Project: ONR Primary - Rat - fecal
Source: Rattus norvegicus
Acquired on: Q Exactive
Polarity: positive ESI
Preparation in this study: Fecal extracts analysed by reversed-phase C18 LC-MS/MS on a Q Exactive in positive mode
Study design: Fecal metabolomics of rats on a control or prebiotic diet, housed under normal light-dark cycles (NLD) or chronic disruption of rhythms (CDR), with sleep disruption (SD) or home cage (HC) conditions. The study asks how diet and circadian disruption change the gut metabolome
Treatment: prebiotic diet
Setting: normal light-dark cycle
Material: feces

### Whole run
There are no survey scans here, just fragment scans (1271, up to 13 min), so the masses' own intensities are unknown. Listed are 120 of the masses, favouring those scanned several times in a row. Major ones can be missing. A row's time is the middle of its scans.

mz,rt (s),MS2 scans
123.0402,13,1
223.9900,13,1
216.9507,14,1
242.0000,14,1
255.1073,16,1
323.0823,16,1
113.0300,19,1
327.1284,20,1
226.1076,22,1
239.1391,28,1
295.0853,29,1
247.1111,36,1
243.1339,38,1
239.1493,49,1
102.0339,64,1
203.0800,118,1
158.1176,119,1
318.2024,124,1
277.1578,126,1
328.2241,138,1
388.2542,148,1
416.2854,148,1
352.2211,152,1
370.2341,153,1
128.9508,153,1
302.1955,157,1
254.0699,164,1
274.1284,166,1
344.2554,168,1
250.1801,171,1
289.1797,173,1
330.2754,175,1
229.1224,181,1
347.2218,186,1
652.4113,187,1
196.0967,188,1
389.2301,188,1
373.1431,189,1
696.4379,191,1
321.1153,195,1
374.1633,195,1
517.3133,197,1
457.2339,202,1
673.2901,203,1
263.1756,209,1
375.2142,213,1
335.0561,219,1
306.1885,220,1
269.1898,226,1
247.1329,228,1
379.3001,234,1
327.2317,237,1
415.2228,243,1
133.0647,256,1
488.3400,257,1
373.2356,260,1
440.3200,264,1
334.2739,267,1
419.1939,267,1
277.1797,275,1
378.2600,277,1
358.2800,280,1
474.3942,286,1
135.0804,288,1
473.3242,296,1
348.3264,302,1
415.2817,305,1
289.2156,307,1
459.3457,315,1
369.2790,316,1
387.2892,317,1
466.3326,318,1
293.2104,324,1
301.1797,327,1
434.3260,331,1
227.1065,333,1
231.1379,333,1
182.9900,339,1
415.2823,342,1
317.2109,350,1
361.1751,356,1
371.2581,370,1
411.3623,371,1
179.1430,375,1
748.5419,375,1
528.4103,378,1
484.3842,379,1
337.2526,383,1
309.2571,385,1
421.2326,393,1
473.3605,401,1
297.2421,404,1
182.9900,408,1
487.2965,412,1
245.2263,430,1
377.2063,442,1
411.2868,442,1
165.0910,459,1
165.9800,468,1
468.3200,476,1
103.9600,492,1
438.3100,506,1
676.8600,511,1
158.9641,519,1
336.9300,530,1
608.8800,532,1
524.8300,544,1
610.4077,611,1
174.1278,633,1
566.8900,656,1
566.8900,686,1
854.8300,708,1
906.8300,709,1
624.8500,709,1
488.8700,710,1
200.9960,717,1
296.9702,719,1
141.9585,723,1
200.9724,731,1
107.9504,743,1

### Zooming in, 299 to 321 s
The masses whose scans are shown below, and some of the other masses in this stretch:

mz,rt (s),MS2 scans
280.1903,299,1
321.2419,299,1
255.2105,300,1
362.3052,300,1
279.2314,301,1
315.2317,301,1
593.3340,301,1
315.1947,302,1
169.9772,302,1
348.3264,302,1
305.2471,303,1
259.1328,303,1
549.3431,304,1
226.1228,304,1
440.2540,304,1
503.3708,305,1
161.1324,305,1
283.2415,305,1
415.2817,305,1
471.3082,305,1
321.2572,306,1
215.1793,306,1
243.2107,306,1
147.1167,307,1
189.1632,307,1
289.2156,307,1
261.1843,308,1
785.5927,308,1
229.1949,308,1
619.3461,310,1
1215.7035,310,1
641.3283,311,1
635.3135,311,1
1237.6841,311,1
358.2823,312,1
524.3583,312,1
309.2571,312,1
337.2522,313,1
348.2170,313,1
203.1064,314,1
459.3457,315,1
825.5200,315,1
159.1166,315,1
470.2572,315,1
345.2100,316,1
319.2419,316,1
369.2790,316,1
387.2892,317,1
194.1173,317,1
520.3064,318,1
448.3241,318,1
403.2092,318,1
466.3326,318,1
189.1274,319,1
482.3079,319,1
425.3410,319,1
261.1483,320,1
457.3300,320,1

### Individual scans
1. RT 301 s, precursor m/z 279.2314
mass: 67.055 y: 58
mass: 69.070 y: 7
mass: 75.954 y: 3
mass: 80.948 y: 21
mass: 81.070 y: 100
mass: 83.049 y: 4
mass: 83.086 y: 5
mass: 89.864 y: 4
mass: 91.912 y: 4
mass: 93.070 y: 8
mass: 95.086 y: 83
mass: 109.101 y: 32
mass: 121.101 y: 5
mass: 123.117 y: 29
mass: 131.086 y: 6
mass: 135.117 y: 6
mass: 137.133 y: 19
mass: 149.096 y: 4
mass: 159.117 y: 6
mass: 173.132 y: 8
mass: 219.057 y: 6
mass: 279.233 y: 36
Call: Composition C18H31O2+; not identified further. (p = 1.00). Likely class: Fatty Acyls.
Peaks:
67.055 = C5H7+
69.070 = C5H9+
81.070 = C6H9+
83.086 = C6H11+
93.070 = C7H9+
95.086 = C7H11+
109.101 = C8H13+
121.101 = C9H13+
123.117 = C9H15+
131.086 = C10H11+
135.117 = C10H15+
137.133 = C10H17+
149.096 = C10H13O+
279.233 = C18H31O2+ precursor

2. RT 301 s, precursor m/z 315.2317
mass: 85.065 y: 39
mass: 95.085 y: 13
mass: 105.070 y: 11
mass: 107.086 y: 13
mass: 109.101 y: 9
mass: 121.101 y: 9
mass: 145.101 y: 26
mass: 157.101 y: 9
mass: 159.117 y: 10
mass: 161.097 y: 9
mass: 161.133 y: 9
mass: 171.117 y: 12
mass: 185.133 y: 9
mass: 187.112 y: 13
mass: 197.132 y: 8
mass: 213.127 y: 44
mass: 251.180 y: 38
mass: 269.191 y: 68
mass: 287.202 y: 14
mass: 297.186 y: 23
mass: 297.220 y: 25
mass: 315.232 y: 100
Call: Composition C21H31O2+; not identified further. (p = 1.00).
Candidates, with the chance of each:
Alfaxalone, CC(=O)C1CCC2C3CCC4CC(O)CCC4(C)C3C(=O)CC12C as [M+H-H2O]+: 0.34
5beta-pregn-11-ene-3,20-dione, CC(=O)C1CCC2C3CCC4CC(=O)CCC4(C)C3C=CC12C as [M+H]+: 0.16
7alpha-hydroxypregnenolone, CC(=O)C1CCC2C3C(O)C=C4CC(O)CCC4(C)C3CCC12C as [M+H-H2O]+: 0.05
CCOC1=CC2=CCC3C4CCC(=O)C4(C)CCC3C2(C)CC1 as [M+H]+: 0.03
not listed: 0.42
Peaks:
85.065 = C5H9O+
95.085 = C7H11+
105.070 = C8H9+
107.086 = C8H11+
109.101 = C8H13+
121.101 = C9H13+
145.101 = C11H13+
157.101 = C12H13+
159.117 = C12H15+
161.097 = C11H13O+
161.133 = C12H17+
171.117 = C13H15+
185.133 = C14H17+
187.112 = C13H15O+
197.132 = C15H17+
251.180 = C19H23+
269.191 = C19H25O+ loss of C2H6O
287.202 = C19H27O2+ loss of C2H4
315.232 = C21H31O2+ precursor

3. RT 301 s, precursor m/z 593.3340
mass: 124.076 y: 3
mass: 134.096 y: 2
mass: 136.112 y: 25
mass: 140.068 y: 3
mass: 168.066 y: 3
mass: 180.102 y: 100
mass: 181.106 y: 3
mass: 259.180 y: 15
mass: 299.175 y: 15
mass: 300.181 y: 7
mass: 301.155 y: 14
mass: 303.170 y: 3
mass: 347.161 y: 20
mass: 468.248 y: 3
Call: Tentatively Urobilinogen, CCC1=C(C)C(Cc2[nH]c(Cc3[nH]c(CC4NC(=O)C(C)=C4CC)c(C)c3CCC(=O)O)c(CCC(=O)O)c2C)NC1=O (C33H44N4O6, [M+H]+). (p = 0.61). Likely class: Tetrapyrroles and derivatives.
Candidates for C33H44N4O6 [M+H]+, with the chance of each:
Urobilinogen, CCC1=C(C)C(Cc2[nH]c(Cc3[nH]c(CC4NC(=O)C(C)=C4CC)c(C)c3CCC(=O)O)c(CCC(=O)O)c2C)NC1=O: 0.61
CCC1=C(C)C(Cc2[nH]c(Cc3[nH]c(CC4NC(=O)C(CC)=C4C)c(C)c3CCC(=O)O)c(CCC(=O)O)c2C)NC1=O: 0.08
not listed: 0.31
Peaks:
136.112 = C9H14N+
180.102 = C10H14NO2+
259.180 = C16H23N2O+
299.175 = C18H23N2O2+
300.181 = C15H26NO5+
301.155 = C17H21N2O3+
347.161 = C18H23N2O5+

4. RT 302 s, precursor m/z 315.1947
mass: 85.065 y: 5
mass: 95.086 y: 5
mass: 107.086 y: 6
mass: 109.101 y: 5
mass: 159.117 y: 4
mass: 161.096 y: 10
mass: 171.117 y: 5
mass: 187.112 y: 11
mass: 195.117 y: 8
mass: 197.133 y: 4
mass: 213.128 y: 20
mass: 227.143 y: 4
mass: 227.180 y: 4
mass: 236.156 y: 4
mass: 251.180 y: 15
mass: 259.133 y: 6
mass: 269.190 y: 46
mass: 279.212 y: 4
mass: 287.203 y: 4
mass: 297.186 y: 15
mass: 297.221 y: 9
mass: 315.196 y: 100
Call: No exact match. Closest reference: 7-hydroxy-1,4a-dimethyl-9-oxo-7-propan-2-yl-2,3,4,4b,5,6,10,10a-octahydrophenanthrene-1-carboxylic acid, CC(C)C1(O)C=C2C(=O)CC3C(C)(C(=O)O)CCCC3(C)C2CC1 ([M+H-H2O]+ 317.2111), shifted by -2.0157 (-H2). That gives C20H27O3+. Treat the relationship as a lead only.
Peaks:
95.086 = C7H11+
107.086 = C8H11+
109.101 = C8H13+
159.117 = C12H15+
161.096 = C11H13O+
171.117 = C13H15+
187.112 = C13H15O+
195.117 = C15H15+
197.133 = C15H17+
213.128 = C15H17O+
227.143 = C16H19O+ loss of C4H8O2
227.180 = C17H23+ loss of C3H4O3
251.180 = C19H23+ loss of CH2O2 + H2O
259.133 = C16H19O3+ loss of C4H8
269.190 = C19H25O+ loss of CH2O2
297.186 = C20H25O2+ loss of H2O
315.196 = C20H27O3+ precursor

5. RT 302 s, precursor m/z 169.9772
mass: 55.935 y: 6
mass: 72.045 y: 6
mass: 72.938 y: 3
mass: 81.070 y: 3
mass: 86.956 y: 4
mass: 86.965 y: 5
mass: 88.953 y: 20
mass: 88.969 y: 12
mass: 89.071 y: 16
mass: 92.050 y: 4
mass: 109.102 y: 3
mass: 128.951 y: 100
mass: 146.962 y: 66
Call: Reads as inorganic or metal-containing ion. (p = 0.80)

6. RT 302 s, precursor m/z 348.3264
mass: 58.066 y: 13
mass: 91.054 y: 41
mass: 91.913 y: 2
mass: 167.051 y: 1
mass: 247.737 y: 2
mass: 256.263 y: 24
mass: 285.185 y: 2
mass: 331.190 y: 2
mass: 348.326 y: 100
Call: Composition C23H42NO+; not identified further. (p = 1.00). Likely class: Benzene and substituted derivatives.
Peaks:
58.066 = C3H8N+
91.054 = C7H7+
256.263 = C16H34NO+ loss of C7H8
348.326 = C23H42NO+ precursor

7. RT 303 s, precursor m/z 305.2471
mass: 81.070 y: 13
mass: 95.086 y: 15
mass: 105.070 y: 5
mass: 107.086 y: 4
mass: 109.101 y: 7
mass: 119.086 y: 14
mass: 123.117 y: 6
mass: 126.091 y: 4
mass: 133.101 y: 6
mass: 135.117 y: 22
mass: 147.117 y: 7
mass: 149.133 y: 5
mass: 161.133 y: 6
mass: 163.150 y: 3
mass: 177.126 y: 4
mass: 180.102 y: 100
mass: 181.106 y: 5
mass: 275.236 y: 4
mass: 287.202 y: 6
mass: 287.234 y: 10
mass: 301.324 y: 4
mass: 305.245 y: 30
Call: Composition C20H33O2+; not identified further.

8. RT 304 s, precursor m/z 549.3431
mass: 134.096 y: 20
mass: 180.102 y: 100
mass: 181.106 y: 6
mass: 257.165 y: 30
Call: Tentative formulas, best first: C32H45N4O4+ 0.19. Small ions: 134.096 C9H12N+.

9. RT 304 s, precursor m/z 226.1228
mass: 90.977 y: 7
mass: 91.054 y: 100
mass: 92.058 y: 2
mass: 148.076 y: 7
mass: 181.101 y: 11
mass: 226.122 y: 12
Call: Composition C15H16NO+; not identified further. (p = 1.00).
Peaks:
91.054 = C7H7+
148.076 = C9H10NO+ loss of C6H6
181.101 = C14H13+ loss of CH3NO
226.122 = C15H16NO+ precursor

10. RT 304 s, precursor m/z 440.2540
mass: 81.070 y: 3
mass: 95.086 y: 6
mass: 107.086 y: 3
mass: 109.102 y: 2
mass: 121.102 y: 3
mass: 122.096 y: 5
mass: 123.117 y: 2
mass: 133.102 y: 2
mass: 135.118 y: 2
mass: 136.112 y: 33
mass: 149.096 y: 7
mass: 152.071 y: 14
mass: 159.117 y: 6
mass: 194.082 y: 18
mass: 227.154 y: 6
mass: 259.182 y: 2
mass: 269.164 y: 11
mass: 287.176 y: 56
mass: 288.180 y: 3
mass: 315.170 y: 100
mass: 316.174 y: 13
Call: Best ion formula, uncertain: C25H34N3O4+. This spectrum alone may not be enough to confirm it. (p = 0.64).
Peaks:
95.086 = C7H11+
122.096 = C8H12N+
136.112 = C9H14N+
149.096 = C10H13O+
152.071 = C8H10NO2+
159.117 = C12H15+
194.082 = C10H12NO3+
227.154 = C15H19N2+
269.164 = C17H21N2O+
287.176 = C17H23N2O2+
315.170 = C18H23N2O3+

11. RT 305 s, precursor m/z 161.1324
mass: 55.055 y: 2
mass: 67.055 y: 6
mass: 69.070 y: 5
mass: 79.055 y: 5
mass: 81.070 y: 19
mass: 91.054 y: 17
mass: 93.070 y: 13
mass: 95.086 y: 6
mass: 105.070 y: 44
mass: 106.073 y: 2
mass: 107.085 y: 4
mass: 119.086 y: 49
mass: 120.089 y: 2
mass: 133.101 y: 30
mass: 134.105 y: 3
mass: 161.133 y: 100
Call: Composition C12H17+; not identified further. (p = 0.99).
Peaks:
55.055 = C4H7+
67.055 = C5H7+ loss of C7H10
69.070 = C5H9+ loss of C7H8
79.055 = C6H7+ loss of C6H10
81.070 = C6H9+ loss of C6H8
91.054 = C7H7+ loss of C5H10
93.070 = C7H9+ loss of C5H8
95.086 = C7H11+ loss of C5H6
105.070 = C8H9+ loss of C4H8
107.085 = C8H11+ loss of C4H6
119.086 = C9H11+ loss of C3H6
133.101 = C10H13+ loss of C2H4
161.133 = C12H17+ precursor

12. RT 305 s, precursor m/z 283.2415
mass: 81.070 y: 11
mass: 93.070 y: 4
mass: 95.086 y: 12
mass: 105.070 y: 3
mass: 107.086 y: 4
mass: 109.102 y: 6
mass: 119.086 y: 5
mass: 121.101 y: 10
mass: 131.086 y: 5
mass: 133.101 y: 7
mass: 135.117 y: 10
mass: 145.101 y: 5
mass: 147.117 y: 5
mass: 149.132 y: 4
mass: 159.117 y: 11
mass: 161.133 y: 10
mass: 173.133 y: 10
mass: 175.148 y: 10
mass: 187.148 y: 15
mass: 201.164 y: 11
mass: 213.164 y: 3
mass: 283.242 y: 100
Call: Composition C21H31+; not identified further. (p = 0.95).
Candidates for C21H34O2 [M+H-2H2O]+, with the chance of each:
C=CC1CCC2C3C(O)CC4CC(O)CCC4(C)C3CCC12C: 0.16
C=CC1CCC2C3CCC4CC(O)CCC4(C)C3CC(O)C12C: 0.09
not listed: 0.75
Peaks:
81.070 = C6H9+
93.070 = C7H9+
95.086 = C7H11+
105.070 = C8H9+
107.086 = C8H11+
109.102 = C8H13+
119.086 = C9H11+
121.101 = C9H13+
131.086 = C10H11+
133.101 = C10H13+
135.117 = C10H15+
145.101 = C11H13+
147.117 = C11H15+
149.132 = C11H17+
159.117 = C12H15+
161.133 = C12H17+
173.133 = C13H17+
175.148 = C13H19+
187.148 = C14H19+ loss of C7H12
201.164 = C15H21+ loss of C6H10
213.164 = C16H21+ loss of C5H10
283.242 = C21H31+ precursor

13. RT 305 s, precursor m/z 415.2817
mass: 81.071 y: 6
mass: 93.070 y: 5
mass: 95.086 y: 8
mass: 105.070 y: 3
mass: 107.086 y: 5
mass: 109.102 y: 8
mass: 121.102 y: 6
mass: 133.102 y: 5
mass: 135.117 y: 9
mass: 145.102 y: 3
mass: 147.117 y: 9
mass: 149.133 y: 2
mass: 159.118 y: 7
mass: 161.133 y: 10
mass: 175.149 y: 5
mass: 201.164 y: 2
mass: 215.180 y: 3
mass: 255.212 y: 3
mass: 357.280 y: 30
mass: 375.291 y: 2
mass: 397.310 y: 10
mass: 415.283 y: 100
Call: Likely ChenoDeoxyCholic acid, CC(CCC(=O)O)C1CCC2C3C(O)CC4CC(O)CCC4(C)C3CCC12C or a close isomer (C24H40O4, [M+Na]+). (p = 0.82). Likely class: Steroids and steroid derivatives.
Peaks:
81.071 = C6H9+
93.070 = C7H9+
95.086 = C7H11+
105.070 = C8H9+
107.086 = C8H11+
109.102 = C8H13+
121.102 = C9H13+
133.102 = C10H13+
135.117 = C10H15+
145.102 = C11H13+
147.117 = C11H15+
149.133 = C11H17+
159.118 = C12H15+
161.133 = C12H17+
175.149 = C13H19+
201.164 = C15H21+
215.180 = C16H23+
255.212 = C19H27+
357.280 = C24H37O2+
375.291 = C24H39O3+ loss of HNaO
415.283 = C24H40NaO4+ precursor

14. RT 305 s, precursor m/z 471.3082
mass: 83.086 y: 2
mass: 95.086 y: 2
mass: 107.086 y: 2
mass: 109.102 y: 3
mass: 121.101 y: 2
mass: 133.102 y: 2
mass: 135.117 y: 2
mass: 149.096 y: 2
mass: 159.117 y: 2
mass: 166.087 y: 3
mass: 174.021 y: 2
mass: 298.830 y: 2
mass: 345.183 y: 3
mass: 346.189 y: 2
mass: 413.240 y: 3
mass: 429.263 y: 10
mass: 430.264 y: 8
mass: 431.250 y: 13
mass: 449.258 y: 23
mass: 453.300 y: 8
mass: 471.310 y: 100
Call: Likely formula C27H44O5 ([M+Na]+, ion C27H44NaO5+).

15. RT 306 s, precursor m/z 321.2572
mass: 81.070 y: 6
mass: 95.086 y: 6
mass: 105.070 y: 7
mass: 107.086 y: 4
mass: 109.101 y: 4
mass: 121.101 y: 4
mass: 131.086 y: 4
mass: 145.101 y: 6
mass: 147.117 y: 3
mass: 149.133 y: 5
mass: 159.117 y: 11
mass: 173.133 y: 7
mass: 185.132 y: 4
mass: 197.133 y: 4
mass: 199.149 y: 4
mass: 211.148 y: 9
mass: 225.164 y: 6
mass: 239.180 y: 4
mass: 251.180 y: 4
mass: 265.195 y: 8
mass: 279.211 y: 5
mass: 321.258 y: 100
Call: Best ion formula, uncertain: C24H33+. A better scan would help confirm this. (p = 0.85).
Candidates for C24H36O2 [M+H-2H2O]+, with the chance of each:
CC12CCC(O)CC1=CC(O)C1C2CCC2(C)C(C3=CCCC3)CCC12: 0.26
CC#CC(C)(O)C1CCC2C3CC=C4CC(O)CCC4(C)C3CCC21C: 0.05
CC12CCC(C3=CCCC3)CC1=CC(O)C1C2CCC2(C)C(O)CCC12: 0.05
C=CCC1(O)CC2C3CC=C4CC(O)CCC4(C)C3CCC2(C)C1=CC: 0.03
not listed: 0.61
Peaks:
81.070 = C6H9+
95.086 = C7H11+
105.070 = C8H9+
107.086 = C8H11+
109.101 = C8H13+
121.101 = C9H13+
131.086 = C10H11+
145.101 = C11H13+
147.117 = C11H15+
149.133 = C11H17+
159.117 = C12H15+
173.133 = C13H17+
185.132 = C14H17+
197.133 = C15H17+
199.149 = C15H19+
211.148 = C16H19+
225.164 = C17H21+ loss of C7H12
239.180 = C18H23+ loss of C6H10
251.180 = C19H23+ loss of C5H10
265.195 = C20H25+ loss of C4H8
279.211 = C21H27+ loss of C3H6
321.258 = C24H33+ precursor

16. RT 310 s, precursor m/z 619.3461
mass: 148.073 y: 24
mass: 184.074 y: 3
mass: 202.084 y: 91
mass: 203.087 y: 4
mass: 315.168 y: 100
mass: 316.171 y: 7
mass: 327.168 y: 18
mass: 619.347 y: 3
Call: [M+Na]+ of C33H48N4O6, probably Stercobilinogen, CCC1C(=O)NC(Cc2[nH]c(Cc3[nH]c(CC4NC(=O)C(C)C4CC)c(C)c3CCC(=O)O)c(CCC(=O)O)c2C)C1C. (p = 0.77).
Candidates for C33H48N4O6 [M+Na]+, with the chance of each:
Stercobilinogen, CCC1C(=O)NC(Cc2[nH]c(Cc3[nH]c(CC4NC(=O)C(C)C4CC)c(C)c3CCC(=O)O)c(CCC(=O)O)c2C)C1C: 0.77
not listed: 0.23
Peaks:
148.073 = C7H11NNaO+
202.084 = C10H13NNaO2+
327.168 = C17H24N2NaO3+
619.347 = C33H48N4NaO6+ precursor

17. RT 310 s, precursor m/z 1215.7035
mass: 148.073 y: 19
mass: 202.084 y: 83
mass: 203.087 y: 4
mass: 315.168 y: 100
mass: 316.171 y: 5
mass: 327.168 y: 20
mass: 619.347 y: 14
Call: Elutes with scan 16, and together they fit one molecule, C33H48N4O6, as [M+Na]+ there and [2M+Na]+ here. That would make the ion C66H96N8NaO12+.
Peaks:
148.073 = C7H11NNaO+

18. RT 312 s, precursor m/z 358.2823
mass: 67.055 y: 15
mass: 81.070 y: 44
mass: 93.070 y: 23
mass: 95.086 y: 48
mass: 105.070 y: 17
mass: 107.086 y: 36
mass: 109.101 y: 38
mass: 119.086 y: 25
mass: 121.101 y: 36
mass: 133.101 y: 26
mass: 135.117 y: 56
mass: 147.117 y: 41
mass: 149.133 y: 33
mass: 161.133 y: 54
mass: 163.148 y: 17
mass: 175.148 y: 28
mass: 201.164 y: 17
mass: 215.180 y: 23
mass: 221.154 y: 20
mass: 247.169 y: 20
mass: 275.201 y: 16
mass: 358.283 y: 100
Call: Small ions: 163.148 C12H19+, 161.133 C12H17+, 149.133 C11H17+, 147.117 C11H15+, 135.117 C10H15+, 133.101 C10H13+, 121.101 C9H13+, 119.086 C9H11+, 109.101 C8H13+, 107.086 C8H11+, 105.070 C8H9+, 95.086 C7H11+, 93.070 C7H9+, 81.070 C6H9+, 67.055 C5H7+.

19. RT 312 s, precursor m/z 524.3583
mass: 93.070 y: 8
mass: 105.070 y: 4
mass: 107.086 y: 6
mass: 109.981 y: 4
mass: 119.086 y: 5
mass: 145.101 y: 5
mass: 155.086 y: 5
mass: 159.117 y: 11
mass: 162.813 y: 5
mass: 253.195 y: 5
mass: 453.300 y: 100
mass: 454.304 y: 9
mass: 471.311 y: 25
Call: Likely formula C29H46O7 ([M+NH4]+, ion C29H50NO7+). (p = 0.87). Likely class: Steroids and steroid derivatives.
Candidates for C29H46O7 [M+NH4]+, with the chance of each:
CC(CCC(=O)OC1CCCOC1=O)C1CCC2C3C(O)CC4CC(O)CCC4(C)C3CC(O)C12C (in silico): 0.07
COC(=O)CCC(C)C1CCC2C3C(O)CC4CC(O)C(C(C)=O)C(C(C)=O)C4(C)C3CC(O)C12C: 0.04
CC(CCC(=O)OC1CCOC(=O)C1)C1CCC2C3C(O)CC4CC(O)CCC4(C)C3CC(O)C12C (in silico): 0.03
not listed: 0.86
Peaks:
93.070 = C7H9+
105.070 = C8H9+
107.086 = C8H11+
119.086 = C9H11+
145.101 = C11H13+
155.086 = C12H11+
159.117 = C12H15+
253.195 = C19H25+
453.300 = C29H41O4+
471.311 = C29H43O5+ loss of 2 H2O + NH3

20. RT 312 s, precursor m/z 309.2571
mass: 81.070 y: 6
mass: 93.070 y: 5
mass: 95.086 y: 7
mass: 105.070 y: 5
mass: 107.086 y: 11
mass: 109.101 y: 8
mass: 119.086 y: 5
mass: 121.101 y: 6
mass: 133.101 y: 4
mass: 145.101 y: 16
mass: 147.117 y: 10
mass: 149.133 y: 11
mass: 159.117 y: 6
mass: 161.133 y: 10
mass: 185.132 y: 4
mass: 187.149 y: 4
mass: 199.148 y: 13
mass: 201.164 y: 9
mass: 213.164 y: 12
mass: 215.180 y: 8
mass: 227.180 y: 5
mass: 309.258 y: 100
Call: Best ion formula, uncertain: C23H33+. A better scan would help confirm this. (p = 0.84).
Peaks:
81.070 = C6H9+
93.070 = C7H9+
95.086 = C7H11+
105.070 = C8H9+
107.086 = C8H11+
109.101 = C8H13+
119.086 = C9H11+
121.101 = C9H13+
133.101 = C10H13+
145.101 = C11H13+
147.117 = C11H15+
149.133 = C11H17+
159.117 = C12H15+
161.133 = C12H17+
185.132 = C14H17+
187.149 = C14H19+
199.148 = C15H19+
201.164 = C15H21+
213.164 = C16H21+ loss of C7H12
215.180 = C16H23+ loss of C7H10
227.180 = C17H23+ loss of C6H10
309.258 = C23H33+ precursor

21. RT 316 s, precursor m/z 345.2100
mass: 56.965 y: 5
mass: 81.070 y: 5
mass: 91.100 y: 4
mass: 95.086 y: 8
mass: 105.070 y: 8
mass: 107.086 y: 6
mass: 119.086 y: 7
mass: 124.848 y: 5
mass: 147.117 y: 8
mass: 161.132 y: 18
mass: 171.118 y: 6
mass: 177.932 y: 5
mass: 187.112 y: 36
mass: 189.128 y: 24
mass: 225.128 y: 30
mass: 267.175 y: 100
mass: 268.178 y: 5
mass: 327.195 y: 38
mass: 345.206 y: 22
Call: Small ions: 171.118 C13H15+, 161.132 C12H17+, 147.117 C11H15+, 119.086 C9H11+, 107.086 C8H11+, 105.070 C8H9+, 95.086 C7H11+, 81.070 C6H9+.

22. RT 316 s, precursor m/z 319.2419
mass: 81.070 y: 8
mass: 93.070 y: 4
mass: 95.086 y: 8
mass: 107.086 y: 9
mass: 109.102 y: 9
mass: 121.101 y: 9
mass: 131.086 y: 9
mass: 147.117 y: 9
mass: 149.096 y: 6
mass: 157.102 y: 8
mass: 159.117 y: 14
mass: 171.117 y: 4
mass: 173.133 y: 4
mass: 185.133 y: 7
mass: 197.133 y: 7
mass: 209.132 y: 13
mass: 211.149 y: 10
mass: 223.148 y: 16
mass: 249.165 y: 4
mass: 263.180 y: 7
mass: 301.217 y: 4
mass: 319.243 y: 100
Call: Best ion formula, uncertain: C24H31+. A better scan would help confirm this. (p = 0.86).
Peaks:
81.070 = C6H9+
93.070 = C7H9+
95.086 = C7H11+
107.086 = C8H11+
109.102 = C8H13+
121.101 = C9H13+
131.086 = C10H11+
147.117 = C11H15+
157.102 = C12H13+
159.117 = C12H15+
171.117 = C13H15+
173.133 = C13H17+
185.133 = C14H17+
197.133 = C15H17+
209.132 = C16H17+
211.149 = C16H19+
223.148 = C17H19+ loss of C7H12
249.165 = C19H21+ loss of C5H10
263.180 = C20H23+ loss of C4H8
319.243 = C24H31+ precursor

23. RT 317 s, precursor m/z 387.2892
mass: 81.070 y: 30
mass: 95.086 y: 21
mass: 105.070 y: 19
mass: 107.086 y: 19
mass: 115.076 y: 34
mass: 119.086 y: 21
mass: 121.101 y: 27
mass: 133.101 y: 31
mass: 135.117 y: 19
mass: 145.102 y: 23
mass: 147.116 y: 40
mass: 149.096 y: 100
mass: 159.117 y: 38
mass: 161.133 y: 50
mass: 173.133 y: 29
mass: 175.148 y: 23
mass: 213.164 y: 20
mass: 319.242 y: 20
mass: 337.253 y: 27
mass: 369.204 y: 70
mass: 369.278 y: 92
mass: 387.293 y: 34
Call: Likely COC(=O)CCC(C)C1CCC2C3C(O)C(O)C4CC(O)CCC4(C)C3CCC12C or a close isomer (C25H42O5, [M+H-2H2O]+). (p = 0.81). Likely class: Steroids and steroid derivatives.
Candidates, with the chance of each:
COC(=O)CCC(C)C1CCC2C3C(O)C(O)C4CC(O)CCC4(C)C3CCC12C as [M+H-2H2O]+: 0.12
COC(=O)CCC(C)C1CCC2C3C(O)CC4(O)CC(O)CCC4(C)C3CCC12C as [M+H-2H2O]+: 0.08
COC(=O)CCC(C)C1CCC2C3CC(=O)C4CC(O)CCC4(C)C3CCC12C as [M+H-H2O]+: 0.04
not listed: 0.76
Peaks:
81.070 = C6H9+
95.086 = C7H11+
105.070 = C8H9+
107.086 = C8H11+
115.076 = C6H11O2+
119.086 = C9H11+
121.101 = C9H13+
133.101 = C10H13+
135.117 = C10H15+
145.102 = C11H13+
147.116 = C11H15+
149.096 = C10H13O+
159.117 = C12H15+
161.133 = C12H17+
173.133 = C13H17+
175.148 = C13H19+
213.164 = C16H21+
319.242 = C24H31+
337.253 = C24H33O+
369.278 = C25H37O2+ loss of H2O
387.293 = C25H39O3+ precursor

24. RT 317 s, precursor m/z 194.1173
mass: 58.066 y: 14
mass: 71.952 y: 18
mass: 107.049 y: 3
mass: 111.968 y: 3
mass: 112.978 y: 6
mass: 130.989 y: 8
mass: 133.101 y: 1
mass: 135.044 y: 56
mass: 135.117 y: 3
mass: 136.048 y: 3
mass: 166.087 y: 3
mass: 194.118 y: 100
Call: Likely formula C11H16NO2 ([M]+, ion C11H16NO2+). (p = 0.81).
Candidates for C11H16NO2 [M]+, with the chance of each:
(4-carboxyphenyl)methyl-trimethylazanium, C[N+](C)(C)Cc1ccc(C(=O)O)cc1: 0.48
(3-carboxyphenyl)methyl-trimethylazanium, C[N+](C)(C)Cc1cccc(C(=O)O)c1: 0.03
not listed: 0.49
Peaks:
58.066 = C3H8N+
107.049 = C7H7O+ loss of C4H9NO
135.044 = C8H7O2+ loss of C3H9N
135.117 = C10H15+ loss of CHNO2
166.087 = C9H12NO2+ loss of C2H4
194.118 = C11H16NO2+ precursor

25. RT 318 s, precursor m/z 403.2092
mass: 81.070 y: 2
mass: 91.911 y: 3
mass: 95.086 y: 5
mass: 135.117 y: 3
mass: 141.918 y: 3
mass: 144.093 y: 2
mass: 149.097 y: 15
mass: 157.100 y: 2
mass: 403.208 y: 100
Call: Best ion formula, uncertain: C21H32NaO6+. Another ion of the same compound would help confirm this. (p = 0.76).
Peaks:
81.070 = C6H9+
95.086 = C7H11+
135.117 = C10H15+
144.093 = C11H12+•
149.097 = C10H13O+
403.208 = C21H32NaO6+ precursor

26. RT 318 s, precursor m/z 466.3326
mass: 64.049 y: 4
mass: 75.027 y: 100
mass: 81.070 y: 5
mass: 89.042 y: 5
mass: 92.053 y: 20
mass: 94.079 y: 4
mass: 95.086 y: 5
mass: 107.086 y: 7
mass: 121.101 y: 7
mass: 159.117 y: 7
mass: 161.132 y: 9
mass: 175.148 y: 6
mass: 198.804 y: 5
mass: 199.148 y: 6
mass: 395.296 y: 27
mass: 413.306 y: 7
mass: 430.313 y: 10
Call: Tentatively CSCCNC(=O)CCC(C)C1CCC2C3C(O)CC4CC(O)CCC4(C)C3CCC12C or a related isomer (C27H47NO3S, [M+H]+). (p = 0.51). Likely class: Steroids and steroid derivatives.
Candidates for C27H47NO3S [M+H]+, with the chance of each:
CSCCNC(=O)CCC(C)C1CCC2C3C(O)CC4CC(O)CCC4(C)C3CCC12C: 0.19
CSCCNC(=O)CCC(C)C1CCC2C3CCC4CC(O)CCC4(C)C3CC(O)C12C: 0.08
CSCCNC(=O)CCC(C)C1CCC2C3CC(O)C4CC(O)CCC4(C)C3CCC12C (in silico): 0.05
not listed: 0.68
Peaks:
75.027 = C3H7S+
81.070 = C6H9+
89.042 = C4H9S+
92.053 = C3H10NS+
95.086 = C7H11+
107.086 = C8H11+
121.101 = C9H13+
159.117 = C12H15+
161.132 = C12H17+
175.148 = C13H19+
199.148 = C15H19+

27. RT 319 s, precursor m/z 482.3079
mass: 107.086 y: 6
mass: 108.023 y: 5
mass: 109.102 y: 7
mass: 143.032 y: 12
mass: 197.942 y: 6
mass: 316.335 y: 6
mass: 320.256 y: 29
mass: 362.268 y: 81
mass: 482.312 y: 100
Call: Tentative formulas, best first: C24H45NNaO7+ 0.19. Neutral losses: C6H10O5 to 320.256. Small ions: 109.102 C8H13+, 107.086 C8H11+.

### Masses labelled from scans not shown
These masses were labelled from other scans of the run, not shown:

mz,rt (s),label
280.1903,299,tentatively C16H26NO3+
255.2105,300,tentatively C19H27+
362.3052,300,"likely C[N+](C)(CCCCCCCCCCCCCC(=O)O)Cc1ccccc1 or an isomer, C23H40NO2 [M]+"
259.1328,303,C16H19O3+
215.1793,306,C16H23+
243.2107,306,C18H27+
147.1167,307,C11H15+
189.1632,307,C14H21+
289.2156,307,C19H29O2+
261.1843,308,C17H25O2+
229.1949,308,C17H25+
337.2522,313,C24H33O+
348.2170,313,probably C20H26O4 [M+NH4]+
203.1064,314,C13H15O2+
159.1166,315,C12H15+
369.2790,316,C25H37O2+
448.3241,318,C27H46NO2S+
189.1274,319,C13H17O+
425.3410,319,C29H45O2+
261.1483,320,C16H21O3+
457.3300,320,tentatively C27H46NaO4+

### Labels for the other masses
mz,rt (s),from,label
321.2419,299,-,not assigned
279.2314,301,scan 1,C18H31O2+
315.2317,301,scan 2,C21H31O2+
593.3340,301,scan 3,"tentatively Urobilinogen, C33H44N4O6 [M+H]+"
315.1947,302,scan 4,C20H27O3+
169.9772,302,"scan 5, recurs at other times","probably an inorganic or metal-containing ion (perhaps background, or a peak's tail)"
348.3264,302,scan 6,C23H42NO+
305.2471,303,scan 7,probably C20H33O2+
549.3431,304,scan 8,not assigned
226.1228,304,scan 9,C15H16NO+
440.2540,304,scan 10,tentatively C25H34N3O4+
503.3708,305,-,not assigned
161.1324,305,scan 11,C12H17+
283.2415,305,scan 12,C21H31+
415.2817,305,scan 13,"likely ChenoDeoxyCholic acid or an isomer, C24H40O4 [M+Na]+"
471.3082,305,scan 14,probably C27H44O5 [M+Na]+
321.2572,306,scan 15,tentatively C24H33+
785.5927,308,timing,probably [2M+H]+ of the molecule that gives 415.2817 (likely ChenoDeoxyCholic acid or an isomer)
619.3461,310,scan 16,"likely Stercobilinogen, C33H48N4O6 [M+Na]+"
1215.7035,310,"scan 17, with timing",probably [2M+Na]+ of the molecule that gives 619.3461 (likely Stercobilinogen)
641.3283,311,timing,probably [M+2Na-H]+ of the molecule that gives 619.3461 (likely Stercobilinogen)
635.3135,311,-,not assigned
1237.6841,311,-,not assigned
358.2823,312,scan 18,not assigned
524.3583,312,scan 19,probably C29H46O7 [M+NH4]+
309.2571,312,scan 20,tentatively C23H33+
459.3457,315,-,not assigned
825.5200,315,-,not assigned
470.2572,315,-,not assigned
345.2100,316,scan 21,not assigned
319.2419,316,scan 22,tentatively C24H31+
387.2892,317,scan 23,"likely COC(=O)CCC(C)C1CCC2C3C(O)C(O)C4CC(O)CCC4(C)C3CCC12C or an isomer, C25H42O5 [M+H-2H2O]+"
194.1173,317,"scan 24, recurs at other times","probably C11H16NO2 [M]+ (perhaps background, or a peak's tail)"
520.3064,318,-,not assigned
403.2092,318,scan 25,tentatively C21H32NaO6+
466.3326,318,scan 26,"tentatively CSCCNC(=O)CCC(C)C1CCC2C3C(O)CC4CC(O)CCC4(C)C3CCC12C or an isomer, C27H47NO3S [M+H]+"
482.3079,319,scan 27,not assigned

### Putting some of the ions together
- At 305 s, 2 masses probably come from one molecule, likely ChenoDeoxyCholic acid or an isomer (C24H40O4): 415.2817 [M+Na]+ and 785.5927 [2M+H]+.
- At 310 s, 3 masses probably come from one molecule, likely Stercobilinogen (C33H48N4O6): 619.3461 [M+Na]+, 641.3283 [M+2Na-H]+ and 1215.7035 [2M+Na]+.